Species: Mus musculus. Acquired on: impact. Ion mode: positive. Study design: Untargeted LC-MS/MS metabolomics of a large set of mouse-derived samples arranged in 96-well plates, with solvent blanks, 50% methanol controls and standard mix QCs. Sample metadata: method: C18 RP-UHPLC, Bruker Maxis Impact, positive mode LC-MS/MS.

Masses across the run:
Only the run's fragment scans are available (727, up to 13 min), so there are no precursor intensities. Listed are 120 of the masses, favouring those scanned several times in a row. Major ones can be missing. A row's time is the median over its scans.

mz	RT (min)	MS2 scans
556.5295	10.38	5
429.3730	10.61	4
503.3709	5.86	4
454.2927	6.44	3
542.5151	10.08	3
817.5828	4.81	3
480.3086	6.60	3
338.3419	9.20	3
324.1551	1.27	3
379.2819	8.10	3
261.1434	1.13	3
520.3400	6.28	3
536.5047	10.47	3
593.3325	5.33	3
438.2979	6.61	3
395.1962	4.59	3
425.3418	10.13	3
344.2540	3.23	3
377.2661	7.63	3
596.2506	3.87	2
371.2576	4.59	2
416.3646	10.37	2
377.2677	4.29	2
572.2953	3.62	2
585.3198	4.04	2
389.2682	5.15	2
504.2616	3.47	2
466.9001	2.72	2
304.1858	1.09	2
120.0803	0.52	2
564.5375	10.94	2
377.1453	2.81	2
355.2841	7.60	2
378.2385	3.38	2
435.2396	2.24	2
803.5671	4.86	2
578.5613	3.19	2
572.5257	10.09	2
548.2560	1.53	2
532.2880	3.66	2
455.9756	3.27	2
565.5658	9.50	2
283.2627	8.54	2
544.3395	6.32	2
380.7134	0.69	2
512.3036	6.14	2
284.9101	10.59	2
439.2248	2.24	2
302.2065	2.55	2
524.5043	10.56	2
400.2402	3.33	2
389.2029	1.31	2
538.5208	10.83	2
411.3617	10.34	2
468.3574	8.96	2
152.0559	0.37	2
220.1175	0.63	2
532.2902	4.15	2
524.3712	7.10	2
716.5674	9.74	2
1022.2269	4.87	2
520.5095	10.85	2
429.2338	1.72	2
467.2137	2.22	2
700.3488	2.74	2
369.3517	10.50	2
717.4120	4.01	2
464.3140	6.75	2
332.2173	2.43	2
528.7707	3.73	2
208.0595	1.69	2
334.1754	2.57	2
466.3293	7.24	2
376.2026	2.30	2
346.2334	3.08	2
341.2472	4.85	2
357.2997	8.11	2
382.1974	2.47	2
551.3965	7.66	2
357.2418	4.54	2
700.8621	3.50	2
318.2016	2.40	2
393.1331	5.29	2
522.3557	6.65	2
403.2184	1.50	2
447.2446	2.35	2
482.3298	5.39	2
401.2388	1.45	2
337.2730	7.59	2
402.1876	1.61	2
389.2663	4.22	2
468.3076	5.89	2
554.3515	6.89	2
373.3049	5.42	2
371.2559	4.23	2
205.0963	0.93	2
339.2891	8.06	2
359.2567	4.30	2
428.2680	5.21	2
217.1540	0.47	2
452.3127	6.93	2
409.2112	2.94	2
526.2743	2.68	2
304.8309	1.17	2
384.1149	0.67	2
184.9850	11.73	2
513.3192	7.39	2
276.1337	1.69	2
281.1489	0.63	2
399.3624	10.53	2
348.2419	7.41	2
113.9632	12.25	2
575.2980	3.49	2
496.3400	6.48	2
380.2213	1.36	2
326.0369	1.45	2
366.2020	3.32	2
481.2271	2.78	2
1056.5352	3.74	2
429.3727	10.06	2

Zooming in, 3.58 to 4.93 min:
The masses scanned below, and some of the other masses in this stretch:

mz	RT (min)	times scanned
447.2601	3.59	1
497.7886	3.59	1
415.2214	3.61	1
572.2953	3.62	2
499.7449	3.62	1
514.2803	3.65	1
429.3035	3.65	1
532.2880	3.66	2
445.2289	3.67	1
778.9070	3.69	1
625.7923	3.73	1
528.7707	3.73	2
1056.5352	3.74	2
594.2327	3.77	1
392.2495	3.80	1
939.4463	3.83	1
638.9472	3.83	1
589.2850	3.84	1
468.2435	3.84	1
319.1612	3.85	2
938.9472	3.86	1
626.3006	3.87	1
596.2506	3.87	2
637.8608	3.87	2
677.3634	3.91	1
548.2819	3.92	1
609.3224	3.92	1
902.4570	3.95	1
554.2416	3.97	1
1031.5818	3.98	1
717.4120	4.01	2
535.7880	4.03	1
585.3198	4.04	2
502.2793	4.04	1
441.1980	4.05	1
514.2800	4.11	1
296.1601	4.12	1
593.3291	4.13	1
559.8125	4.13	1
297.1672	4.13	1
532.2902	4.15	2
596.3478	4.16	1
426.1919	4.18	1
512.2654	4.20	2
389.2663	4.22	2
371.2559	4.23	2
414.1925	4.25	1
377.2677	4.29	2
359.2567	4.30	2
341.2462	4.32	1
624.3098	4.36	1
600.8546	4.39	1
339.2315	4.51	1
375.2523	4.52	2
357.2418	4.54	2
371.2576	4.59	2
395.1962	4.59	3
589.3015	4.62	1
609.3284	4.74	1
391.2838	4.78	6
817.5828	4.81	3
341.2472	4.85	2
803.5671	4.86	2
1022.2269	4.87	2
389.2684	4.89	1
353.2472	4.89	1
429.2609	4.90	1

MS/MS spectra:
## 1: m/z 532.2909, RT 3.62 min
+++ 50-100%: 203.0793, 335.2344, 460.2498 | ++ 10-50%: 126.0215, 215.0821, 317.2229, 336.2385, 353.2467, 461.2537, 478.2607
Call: C26H46NO8S+; most likely C26H45NO8S as [M+H]+. No structure assigned. Confidence 0.92. Class: Steroids and steroid derivatives.
Annotated peaks: m/z 478.2607 C26H40NO5S+; m/z 460.2498 C26H38NO4S+; m/z 353.2467 C24H33O2+; m/z 335.2344 C24H31O+; m/z 126.0215 C2H8NO3S+

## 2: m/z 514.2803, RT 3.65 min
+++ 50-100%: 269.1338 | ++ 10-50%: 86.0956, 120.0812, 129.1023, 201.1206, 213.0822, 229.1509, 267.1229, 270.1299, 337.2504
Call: C26H44NO7S+; most likely C26H43NO7S as [M+H]+. No structure assigned. This scan alone may not settle the call. Confidence 0.73.
Annotated peaks: m/z 337.2504 C24H33O+; m/z 270.1299 C17H20NS+; m/z 269.1338 C18H21S+; m/z 267.1229 C14H19O5+; m/z 120.0812 C8H10N+; m/z 86.0956 C5H12N+
Candidates for C26H43NO7S [M+H]+, with the chance of each: 49% 7-oxo-taurodeoxycholate, CC(CCC(=O)NCCS(=O)(=O)O)C1CCC2C3C(=O)CC4CC(O)CCC4(C)C3CC(O)C12C; 51% other

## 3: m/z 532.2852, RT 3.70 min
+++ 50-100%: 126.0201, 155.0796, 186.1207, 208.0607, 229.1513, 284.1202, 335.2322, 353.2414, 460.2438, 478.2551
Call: No annotation.

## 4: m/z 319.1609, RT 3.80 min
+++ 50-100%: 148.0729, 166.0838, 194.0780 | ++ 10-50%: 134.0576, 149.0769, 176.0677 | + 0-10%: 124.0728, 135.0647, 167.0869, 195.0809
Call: Candidate ion formulas, none certain: C12H23N4O6+ 0.26.

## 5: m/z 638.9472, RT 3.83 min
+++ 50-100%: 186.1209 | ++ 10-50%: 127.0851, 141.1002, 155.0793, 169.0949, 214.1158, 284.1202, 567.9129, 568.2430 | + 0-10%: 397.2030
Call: No annotation.

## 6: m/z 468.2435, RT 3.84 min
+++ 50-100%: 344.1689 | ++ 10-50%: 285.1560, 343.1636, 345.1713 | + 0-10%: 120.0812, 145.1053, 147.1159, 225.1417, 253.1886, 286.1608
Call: Fragments with one fitting formula: 147.1159 C11H15+, 120.0812 C8H10N+.

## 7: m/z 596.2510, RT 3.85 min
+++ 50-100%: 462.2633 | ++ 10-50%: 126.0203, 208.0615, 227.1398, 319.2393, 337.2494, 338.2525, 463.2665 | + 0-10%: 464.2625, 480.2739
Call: Composition C26H46NO10S2+; not identified further. Confidence 0.97. Class: Steroids and steroid derivatives.
Annotated peaks: m/z 464.2625 C25H38NO7+; m/z 337.2494 C24H33O+; m/z 319.2393 C24H31+

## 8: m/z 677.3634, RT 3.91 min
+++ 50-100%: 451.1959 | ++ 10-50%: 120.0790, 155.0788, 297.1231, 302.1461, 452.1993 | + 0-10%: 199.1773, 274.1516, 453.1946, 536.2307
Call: C33H53N6O7S+; most likely C33H52N6O7S as [M+H]+. No structure assigned. Confidence 0.91. Class: Polypeptides.
Annotated peaks: m/z 451.1959 C16H31N6O7S+; m/z 155.0788 C5H9N5O+•

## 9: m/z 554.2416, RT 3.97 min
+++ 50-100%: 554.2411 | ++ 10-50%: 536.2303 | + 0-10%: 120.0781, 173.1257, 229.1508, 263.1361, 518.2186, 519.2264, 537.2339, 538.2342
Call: Mass differences fit H2O to 536.2303, 2 H2O to 518.2186.

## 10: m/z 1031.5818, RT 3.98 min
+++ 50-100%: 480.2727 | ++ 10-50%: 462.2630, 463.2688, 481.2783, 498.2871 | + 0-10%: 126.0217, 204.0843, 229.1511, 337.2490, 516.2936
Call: Composition C52H91N2O14S2+; not identified further. Confidence 1.00. Class: Steroids and steroid derivatives.
Annotated peaks: m/z 204.0843 C12H14NS+; m/z 126.0217 C2H8NO3S+

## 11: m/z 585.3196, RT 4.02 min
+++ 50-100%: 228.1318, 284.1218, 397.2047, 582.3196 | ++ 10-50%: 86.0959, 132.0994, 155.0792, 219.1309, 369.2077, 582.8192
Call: Tentative composition C26H45N6O9+. Confidence 0.69.
Annotated peaks: m/z 369.2077 C12H29N6O7+; m/z 228.1318 C8H16N6O2+•; m/z 155.0792 C5H9N5O+•; m/z 86.0959 C5H12N+

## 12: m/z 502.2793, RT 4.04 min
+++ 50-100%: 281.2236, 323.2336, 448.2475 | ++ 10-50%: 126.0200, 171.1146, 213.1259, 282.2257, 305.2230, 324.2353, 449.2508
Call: Tentative composition C25H44NO7S+. This scan alone may not settle the call.

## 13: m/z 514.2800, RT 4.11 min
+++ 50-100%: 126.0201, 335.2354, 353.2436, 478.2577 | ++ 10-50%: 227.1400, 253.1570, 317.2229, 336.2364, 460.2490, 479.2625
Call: Tentatively 7-oxo-taurodeoxycholate, CC(CCC(=O)NCCS(=O)(=O)O)C1CCC2C3C(=O)CC4CC(O)CCC4(C)C3CC(O)C12C (C26H43NO7S, [M+H]+).

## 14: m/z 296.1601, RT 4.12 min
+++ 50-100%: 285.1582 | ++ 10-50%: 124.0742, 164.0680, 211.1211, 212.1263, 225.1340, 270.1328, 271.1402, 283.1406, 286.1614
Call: Not annotated.

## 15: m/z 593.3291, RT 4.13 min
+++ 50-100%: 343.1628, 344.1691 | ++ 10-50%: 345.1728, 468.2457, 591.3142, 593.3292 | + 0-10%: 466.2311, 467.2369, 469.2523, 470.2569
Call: C33H45N4O6+; most likely C33H44N4O6 as [M+H]+. No structure assigned. Confidence 0.88. Class: Tetrapyrroles and derivatives.
Annotated peaks: m/z 593.3292 C33H45N4O6+ precursor; m/z 468.2457 C26H34N3O5+; m/z 466.2311 C26H32N3O5+; m/z 344.1691 C14H24N4O6+•; m/z 343.1628 C19H23N2O4+
Candidates for C33H44N4O6 [M+H]+, with the chance of each: 12% CCC1=C(C)C(=O)NC1CC1=NC(=Cc2[nH]c(CC3NC(=O)C(CC)C3C)c(C)c2CCC(=O)O)C(CCC(=O)O)=C1C (in silico); 4% CCC=C(C)C(Cc1[nH]c(C=C2N=C(CC3NC(=O)C(C)=C3CC)C(C)=C2CCC(=O)O)c(CCC(=O)O)c1C)NC=O; 84% other

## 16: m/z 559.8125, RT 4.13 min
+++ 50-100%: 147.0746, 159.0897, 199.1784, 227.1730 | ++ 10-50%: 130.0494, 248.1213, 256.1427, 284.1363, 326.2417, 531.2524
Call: Fragments with one fitting formula: 130.0494 C5H8NO3+.

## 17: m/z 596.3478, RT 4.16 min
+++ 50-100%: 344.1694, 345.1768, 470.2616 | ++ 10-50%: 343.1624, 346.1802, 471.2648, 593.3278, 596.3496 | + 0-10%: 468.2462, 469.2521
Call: No confident match or formula.

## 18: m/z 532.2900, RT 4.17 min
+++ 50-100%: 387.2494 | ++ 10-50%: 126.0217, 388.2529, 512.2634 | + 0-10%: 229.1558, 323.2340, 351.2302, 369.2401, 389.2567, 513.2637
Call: Tentative composition C26H46NO8S+. Another ion of the same compound would help confirm this. Confidence 0.54.
Annotated peaks: m/z 387.2494 C24H35O4+; m/z 369.2401 C24H33O3+; m/z 351.2302 C24H31O2+; m/z 323.2340 C23H31O+; m/z 126.0217 C2H8NO3S+

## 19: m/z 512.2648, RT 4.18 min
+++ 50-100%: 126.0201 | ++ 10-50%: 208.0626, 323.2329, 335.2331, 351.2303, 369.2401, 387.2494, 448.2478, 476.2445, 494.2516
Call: C26H42NO7S+; most likely C26H41NO7S as [M+H]+. No structure assigned. Confidence 0.79. Class: Steroids and steroid derivatives.
Annotated peaks: m/z 476.2445 C26H38NO5S+; m/z 448.2478 C25H38NO4S+; m/z 387.2494 C24H35O4+; m/z 369.2401 C24H33O3+; m/z 351.2303 C24H31O2+; m/z 208.0626 C7H14NO4S+

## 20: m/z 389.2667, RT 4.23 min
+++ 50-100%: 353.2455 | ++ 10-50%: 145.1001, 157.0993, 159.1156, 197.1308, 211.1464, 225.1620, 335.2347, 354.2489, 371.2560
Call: C24H40O6, seen as [M+H-2H2O]+. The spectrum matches 3alpha,6beta,7beta,12alpha-Tetrahydroxy-5beta-cholan-24-oic Acid, CC(CCC(=O)O)C1CCC2C3C(O)C(O)C4CC(O)CCC4(C)C3CC(O)C12C (MSI level 2). The isomer 1beta-Hydroxycholic acid (CC(CCC(=O)O)C1CCC2C3C(O)CC4CC(O)CC(O)C4(C)C3CC(O)C12C) fits about as well. Class: Lipids and lipid-like molecules > Steroids and steroid derivatives.
Annotated peaks: m/z 371.2560 C24H35O3+; m/z 353.2455 C24H33O2+; m/z 335.2347 C24H31O+; m/z 225.1620 C17H21+; m/z 211.1464 C16H19+; m/z 197.1308 C15H17+; m/z 159.1156 C12H15+; m/z 145.1001 C11H13+

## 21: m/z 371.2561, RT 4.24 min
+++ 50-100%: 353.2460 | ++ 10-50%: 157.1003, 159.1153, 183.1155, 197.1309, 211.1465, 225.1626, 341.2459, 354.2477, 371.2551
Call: Composition C24H35O3+; not identified further. Confidence 1.00. Class: Steroids and steroid derivatives.
Annotated peaks: m/z 371.2551 C24H35O3+ precursor; m/z 353.2460 C24H33O2+; m/z 341.2459 C23H33O2+; m/z 225.1626 C17H21+; m/z 211.1465 C16H19+; m/z 197.1309 C15H17+; m/z 183.1155 C14H15+; m/z 159.1153 C12H15+; m/z 157.1003 C12H13+

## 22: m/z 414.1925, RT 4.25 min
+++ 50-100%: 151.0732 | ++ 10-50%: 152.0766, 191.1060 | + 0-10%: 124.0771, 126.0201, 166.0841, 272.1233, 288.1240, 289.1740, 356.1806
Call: Tentative composition C20H32NO6S+. This scan alone may not settle the call. Some main peaks are unassigned, so the spectrum may be mixed.

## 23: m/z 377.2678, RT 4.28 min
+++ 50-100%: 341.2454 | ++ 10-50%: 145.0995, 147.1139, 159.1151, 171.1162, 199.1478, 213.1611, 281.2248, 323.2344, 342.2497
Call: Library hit: CC(CC(=O)O)C1CCC2C3C(O)CC4CC(O)CCC4(C)C3CC(O)C12C; C23H38O5; [M+H-H2O]+.
Annotated peaks: m/z 341.2454 C23H33O2+; m/z 323.2344 C23H31O+; m/z 281.2248 C21H29+; m/z 199.1478 C15H19+; m/z 171.1162 C13H15+

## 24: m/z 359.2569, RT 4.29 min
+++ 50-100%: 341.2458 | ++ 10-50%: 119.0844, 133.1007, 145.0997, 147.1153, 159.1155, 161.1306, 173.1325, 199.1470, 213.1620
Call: Elutes with scan 23, and together they fit one molecule, C23H38O5, as [M+H-H2O]+ there and [M+H-2H2O]+ here. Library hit: CC(CC(=O)O)C1CCC2C3C(O)CC4CC(O)CCC4(C)C3CC(O)C12C; C23H38O5; [M+H-2H2O]+.
Annotated peaks: m/z 341.2458 C23H33O2+; m/z 213.1620 C16H21+; m/z 199.1470 C15H19+; m/z 173.1325 C13H17+; m/z 159.1155 C12H15+; m/z 147.1153 C11H15+; m/z 145.0997 C11H13+; m/z 133.1007 C10H13+; m/z 119.0844 C9H11+

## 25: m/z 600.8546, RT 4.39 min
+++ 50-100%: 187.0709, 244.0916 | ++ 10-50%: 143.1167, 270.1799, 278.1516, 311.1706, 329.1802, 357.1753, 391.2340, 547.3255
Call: No annotation.

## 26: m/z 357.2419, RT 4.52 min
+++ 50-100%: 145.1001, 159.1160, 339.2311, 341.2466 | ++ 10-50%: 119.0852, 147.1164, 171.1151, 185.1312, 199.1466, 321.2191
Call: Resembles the [M+H-2H2O]+ spectrum of 1,3,12-Trihydroxycholan-24-oic acid (CC(CCC(=O)O)C1CCC2C3CCC4CC(O)CC(O)C4(C)C3CC(O)C12C, m/z 373.2737); the precursor differs by -CH4. That gives C23H33O3+. Treat the relationship as a lead only.
Annotated peaks: m/z 339.2311 C23H31O2+; m/z 321.2191 C23H29O+; m/z 199.1466 C15H19+; m/z 185.1312 C14H17+; m/z 171.1151 C13H15+; m/z 159.1160 C12H15+; m/z 147.1164 C11H15+; m/z 145.1001 C11H13+; m/z 119.0852 C9H11+

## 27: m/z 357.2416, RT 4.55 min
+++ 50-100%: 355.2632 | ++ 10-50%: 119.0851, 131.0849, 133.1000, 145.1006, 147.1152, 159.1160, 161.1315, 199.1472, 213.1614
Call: Composition C23H33O3+; not identified further. Confidence 0.97. Class: Steroids and steroid derivatives.
Annotated peaks: m/z 199.1472 C15H19+; m/z 161.1315 C12H17+; m/z 159.1160 C12H15+; m/z 147.1152 C11H15+; m/z 145.1006 C11H13+; m/z 133.1000 C10H13+; m/z 131.0849 C10H11+; m/z 119.0851 C9H11+

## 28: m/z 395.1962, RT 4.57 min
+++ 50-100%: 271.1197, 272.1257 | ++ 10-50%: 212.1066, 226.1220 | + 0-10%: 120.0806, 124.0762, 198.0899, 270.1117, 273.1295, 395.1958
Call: Tentative composition C23H27N2O4+. Confidence 0.81.
Annotated peaks: m/z 395.1958 C23H27N2O4+ precursor; m/z 272.1257 C16H18NO3+; m/z 271.1197 C16H17NO3+•; m/z 270.1117 C16H16NO3+; m/z 226.1220 C15H16NO+; m/z 212.1066 C14H14NO+; m/z 198.0899 C13H12NO+; m/z 124.0762 C7H10NO+; m/z 120.0806 C8H10N+

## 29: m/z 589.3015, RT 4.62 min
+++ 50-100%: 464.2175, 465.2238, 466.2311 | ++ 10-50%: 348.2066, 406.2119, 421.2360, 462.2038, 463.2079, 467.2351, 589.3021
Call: C33H41N4O6+; most likely C33H40N4O6 as [M+H]+. No structure assigned. Confidence 0.86. Class: Tetrapyrroles and derivatives.
Annotated peaks: m/z 589.3021 C33H41N4O6+ precursor; m/z 466.2311 C26H32N3O5+; m/z 465.2238 C28H33O6+; m/z 463.2079 C28H31O6+; m/z 462.2038 C31H28NO3+; m/z 406.2119 C24H28N3O3+; m/z 348.2066 C22H26N3O+
Candidates for C33H40N4O6 [M+H]+, with the chance of each: 13% CC=C1C(=CC2=NC(=Cc3[nH]c(CC4NC(=O)C(CC)=C4C)c(C)c3CCC(=O)O)C(CCC(=O)O)=C2C)NC(=O)C1C (in silico); 87% other

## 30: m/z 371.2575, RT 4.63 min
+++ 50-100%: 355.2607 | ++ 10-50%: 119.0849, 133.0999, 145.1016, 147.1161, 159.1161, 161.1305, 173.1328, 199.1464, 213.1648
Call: Composition C24H35O3+; not identified further. Confidence 1.00. Class: Steroids and steroid derivatives.
Annotated peaks: m/z 199.1464 C15H19+; m/z 173.1328 C13H17+; m/z 159.1161 C12H15+; m/z 147.1161 C11H15+; m/z 145.1016 C11H13+; m/z 133.0999 C10H13+; m/z 119.0849 C9H11+

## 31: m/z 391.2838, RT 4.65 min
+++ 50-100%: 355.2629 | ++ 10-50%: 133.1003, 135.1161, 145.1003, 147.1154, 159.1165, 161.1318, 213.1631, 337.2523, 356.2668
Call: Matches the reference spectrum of cholic acid. Formula C24H40O5, ion [M+H-H2O]+, structure CC(CCC(=O)O)C1CCC2C3C(O)CC4CC(O)CCC4(C)C3CC(O)C12C. Could also be 1,3,12-Trihydroxycholan-24-oic acid (CC(CCC(=O)O)C1CCC2C3CCC4CC(O)CC(O)C4(C)C3CC(O)C12C). Compound class: Lipids and lipid-like molecules / Steroids and steroid derivatives.
Annotated peaks: m/z 355.2629 C24H35O2+; m/z 337.2523 C24H33O+; m/z 213.1631 C16H21+; m/z 161.1318 C12H17+; m/z 159.1165 C12H15+; m/z 147.1154 C11H15+; m/z 145.1003 C11H13+; m/z 135.1161 C10H15+; m/z 133.1003 C10H13+

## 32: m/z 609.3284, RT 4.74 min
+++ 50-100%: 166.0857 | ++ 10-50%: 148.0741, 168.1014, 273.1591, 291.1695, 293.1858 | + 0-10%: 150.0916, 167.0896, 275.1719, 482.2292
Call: C33H45N4O7+; most likely C33H44N4O7 as [M+H]+. No structure assigned. Confidence 0.76. Class: Tetrapyrroles and derivatives.
Annotated peaks: m/z 293.1858 C16H25N2O3+; m/z 291.1695 C16H23N2O3+; m/z 273.1591 C16H21N2O2+; m/z 168.1014 C9H14NO2+; m/z 166.0857 C9H12NO2+; m/z 150.0916 C9H12NO+
Candidates for C33H44N4O7 [M+H]+, with the chance of each: 6% CCC1=C(C)C(Cc2[nH]c(Cc3[nH]c(CC4NC(=O)C(C)=C4CCO)c(C)c3CCC(=O)O)c(CCC(=O)O)c2C)NC1=O; 5% CCC1C(=O)NC(Cc2[nH]c(Cc3[nH]c(C=C4NC(=O)C(C)C4CC)c(C)c3CCC(=O)O)c(CCC(=O)O)c2C)C1=CO; 4% CCC1=C(C)C(O)(Cc2[nH]c(Cc3[nH]c(C=C4NC(=O)C(C)C4CC)c(C)c3CCC(=O)O)c(CCC(=O)O)c2C)NC1=O; 85% other

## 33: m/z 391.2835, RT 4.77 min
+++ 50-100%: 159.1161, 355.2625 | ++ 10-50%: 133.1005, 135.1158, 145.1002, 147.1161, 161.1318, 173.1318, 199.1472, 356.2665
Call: C24H39O4+; most likely C24H38O4 as [M+H]+. No structure assigned. Confidence 0.81. Class: Steroids and steroid derivatives.
Annotated peaks: m/z 355.2625 C24H35O2+; m/z 199.1472 C15H19+; m/z 173.1318 C13H17+; m/z 161.1318 C12H17+; m/z 159.1161 C12H15+; m/z 147.1161 C11H15+; m/z 145.1002 C11H13+; m/z 135.1158 C10H15+; m/z 133.1005 C10H13+
Candidates, with the chance of each: 16% CC(CCC(=O)O)C1CCC2C3CC(=O)C4CC(O)CCC4(C)C3CCC12C as [M+H]+; 6% 3beta,7beta-Dihydroxychol-5-en-24-oic Acid, CC(CCC(=O)O)C1CCC2C3C(O)C=C4CC(O)CCC4(C)C3CCC12C as [M+H]+; 4% Muricholic acid, CC(CCC(=O)O)C1CCC2C3C(O)C(O)C4CC(O)CCC4(C)C3CCC12C as [M+H-H2O]+; 4% 12alpha-hydroxy-3-oxo-5beta-cholan-24-oate, CC(CCC(=O)O)C1CCC2C3CCC4CC(=O)CCC4(C)C3CC(O)C12C as [M+H]+; 70% other

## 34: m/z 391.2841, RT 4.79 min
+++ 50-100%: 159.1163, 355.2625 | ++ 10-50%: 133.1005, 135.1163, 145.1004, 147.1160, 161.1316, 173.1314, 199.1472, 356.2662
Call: C24H39O4+; most likely C24H38O4 as [M+H]+. No structure assigned. Confidence 0.81. Class: Steroids and steroid derivatives.
Annotated peaks: m/z 355.2625 C24H35O2+; m/z 199.1472 C15H19+; m/z 173.1314 C13H17+; m/z 161.1316 C12H17+; m/z 159.1163 C12H15+; m/z 147.1160 C11H15+; m/z 145.1004 C11H13+; m/z 135.1163 C10H15+; m/z 133.1005 C10H13+
Candidates, with the chance of each: 16% CC(CCC(=O)O)C1CCC2C3CC(=O)C4CC(O)CCC4(C)C3CCC12C as [M+H]+; 6% 3beta,7beta-Dihydroxychol-5-en-24-oic Acid, CC(CCC(=O)O)C1CCC2C3C(O)C=C4CC(O)CCC4(C)C3CCC12C as [M+H]+; 4% Muricholic acid, CC(CCC(=O)O)C1CCC2C3C(O)C(O)C4CC(O)CCC4(C)C3CCC12C as [M+H-H2O]+; 4% 12alpha-hydroxy-3-oxo-5beta-cholan-24-oate, CC(CCC(=O)O)C1CCC2C3CCC4CC(=O)CCC4(C)C3CC(O)C12C as [M+H]+; 70% other

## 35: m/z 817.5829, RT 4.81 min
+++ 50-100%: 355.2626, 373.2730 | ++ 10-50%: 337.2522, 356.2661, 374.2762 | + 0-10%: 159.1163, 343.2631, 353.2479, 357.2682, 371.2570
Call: Appears at about the same time as scan 31, and the two masses fit one molecule, C24H40O5, as [M+H-H2O]+ there and [2M+H]+ here. That would make the ion C48H81O10+.
Annotated peaks: m/z 373.2730 C24H37O3+; m/z 355.2626 C24H35O2+; m/z 353.2479 C24H33O2+; m/z 337.2522 C24H33O+; m/z 159.1163 C12H15+

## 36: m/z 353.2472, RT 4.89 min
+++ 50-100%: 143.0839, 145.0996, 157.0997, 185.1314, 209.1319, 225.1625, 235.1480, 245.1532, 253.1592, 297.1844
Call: Composition C24H33O2+; not identified further. Confidence 1.00. Class: Steroids and steroid derivatives. Possibly formed in the source.
Annotated peaks: m/z 297.1844 C20H25O2+; m/z 253.1592 C18H21O+; m/z 245.1532 C16H21O2+; m/z 235.1480 C18H19+; m/z 225.1625 C17H21+; m/z 209.1319 C16H17+; m/z 185.1314 C14H17+; m/z 157.0997 C12H13+; m/z 145.0996 C11H13+

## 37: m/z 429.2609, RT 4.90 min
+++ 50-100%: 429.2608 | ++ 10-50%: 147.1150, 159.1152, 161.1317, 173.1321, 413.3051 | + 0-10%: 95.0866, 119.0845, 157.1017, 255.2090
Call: C24H38NaO5+; most likely C24H38O5 as [M+Na]+. No structure assigned. Confidence 0.86. Class: Steroids and steroid derivatives.
Annotated peaks: m/z 429.2608 C24H38NaO5+ precursor; m/z 255.2090 C19H27+; m/z 173.1321 C13H17+; m/z 161.1317 C12H17+; m/z 159.1152 C12H15+; m/z 119.0845 C9H11+
Candidates for C24H38O5 [M+Na]+, with the chance of each: 7% 3alpha,6beta,7beta-Trihydroxy-5beta-chol-22-en-24-oic Acid, CC(C=CC(=O)O)C1CCC2C3C(O)C(O)C4CC(O)CCC4(C)C3CCC12C; 6% 3-Dehydrocholic acid, CC(CCC(=O)O)C1CCC2C3C(O)CC4CC(=O)CCC4(C)C3CC(O)C12C; 87% other

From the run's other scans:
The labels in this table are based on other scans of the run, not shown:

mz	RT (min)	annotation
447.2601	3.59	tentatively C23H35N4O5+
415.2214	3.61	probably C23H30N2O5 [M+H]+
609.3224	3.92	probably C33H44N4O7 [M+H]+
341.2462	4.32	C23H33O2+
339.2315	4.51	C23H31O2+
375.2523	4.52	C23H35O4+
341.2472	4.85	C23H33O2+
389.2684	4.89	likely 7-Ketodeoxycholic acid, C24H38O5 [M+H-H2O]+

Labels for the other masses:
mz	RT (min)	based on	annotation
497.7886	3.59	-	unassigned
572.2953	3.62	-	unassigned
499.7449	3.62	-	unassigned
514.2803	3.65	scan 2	probably C26H43NO7S [M+H]+
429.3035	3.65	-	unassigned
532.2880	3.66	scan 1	probably C26H45NO8S [M+H]+
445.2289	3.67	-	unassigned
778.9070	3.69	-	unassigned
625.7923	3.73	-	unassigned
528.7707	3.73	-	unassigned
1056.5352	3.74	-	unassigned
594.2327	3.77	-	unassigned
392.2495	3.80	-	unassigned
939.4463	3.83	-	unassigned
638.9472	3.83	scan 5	unassigned
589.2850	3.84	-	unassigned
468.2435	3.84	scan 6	unassigned
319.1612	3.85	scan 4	unassigned
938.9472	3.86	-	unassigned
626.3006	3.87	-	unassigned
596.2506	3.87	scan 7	C26H46NO10S2+
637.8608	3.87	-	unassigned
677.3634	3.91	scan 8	probably C33H52N6O7S [M+H]+
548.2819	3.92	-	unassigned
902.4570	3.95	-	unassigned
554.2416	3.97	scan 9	unassigned
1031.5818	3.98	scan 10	C52H91N2O14S2+
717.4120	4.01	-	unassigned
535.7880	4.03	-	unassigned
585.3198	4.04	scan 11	tentatively C26H45N6O9+
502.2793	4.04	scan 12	tentatively C25H44NO7S+
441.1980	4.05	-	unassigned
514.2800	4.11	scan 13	tentatively 7-oxo-taurodeoxycholate, C26H43NO7S [M+H]+
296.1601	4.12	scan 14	unassigned
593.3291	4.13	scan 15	probably C33H44N4O6 [M+H]+
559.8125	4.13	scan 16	unassigned
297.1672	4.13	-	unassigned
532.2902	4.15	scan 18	tentatively C26H46NO8S+
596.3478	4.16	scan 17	unassigned
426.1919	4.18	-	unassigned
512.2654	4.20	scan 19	probably C26H41NO7S [M+H]+
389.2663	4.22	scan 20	putatively 3alpha,6beta,7beta,12alpha-Tetrahydroxy-5beta-cholan-24-oic Acid or an isomer, C24H40O6 [M+H-2H2O]+
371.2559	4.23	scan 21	C24H35O3+
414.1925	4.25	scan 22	tentatively C20H32NO6S+ (the spectrum may be mixed)
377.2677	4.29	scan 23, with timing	probably [M+H-H2O]+ of the molecule that gives 359.2567 (C23H38O5)
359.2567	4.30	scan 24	putatively CC(CC(=O)O)C1CCC2C3C(O)CC4CC(O)CCC4(C)C3CC(O)C12C, C23H38O5 [M+H-2H2O]+
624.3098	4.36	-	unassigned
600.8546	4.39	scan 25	unassigned
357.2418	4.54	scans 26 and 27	C23H33O3+
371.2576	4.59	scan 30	C24H35O3+
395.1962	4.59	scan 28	tentatively C23H27N2O4+
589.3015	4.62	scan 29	probably C33H40N4O6 [M+H]+
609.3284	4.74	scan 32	probably C33H44N4O7 [M+H]+
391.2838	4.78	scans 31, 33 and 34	putatively cholic acid or an isomer, C24H40O5 [M+H-H2O]+
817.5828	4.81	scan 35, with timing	probably [2M+H]+ of the molecule that gives 391.2838 (putatively cholic acid or an isomer)
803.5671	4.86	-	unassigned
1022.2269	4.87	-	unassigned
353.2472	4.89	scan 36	C24H33O2+
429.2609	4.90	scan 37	probably C24H38O5 [M+Na]+

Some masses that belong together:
- At 4.30 min, 2 masses probably come from one molecule, putatively CC(CC(=O)O)C1CCC2C3C(O)CC4CC(O)CCC4(C)C3CC(O)C12C (C23H38O5): 359.2567 [M+H-2H2O]+ and 377.2677 [M+H-H2O]+.
- At 4.78 min, 2 masses probably come from one molecule, putatively cholic acid or an isomer (C24H40O5): 391.2838 [M+H-H2O]+ and 817.5828 [2M+H]+.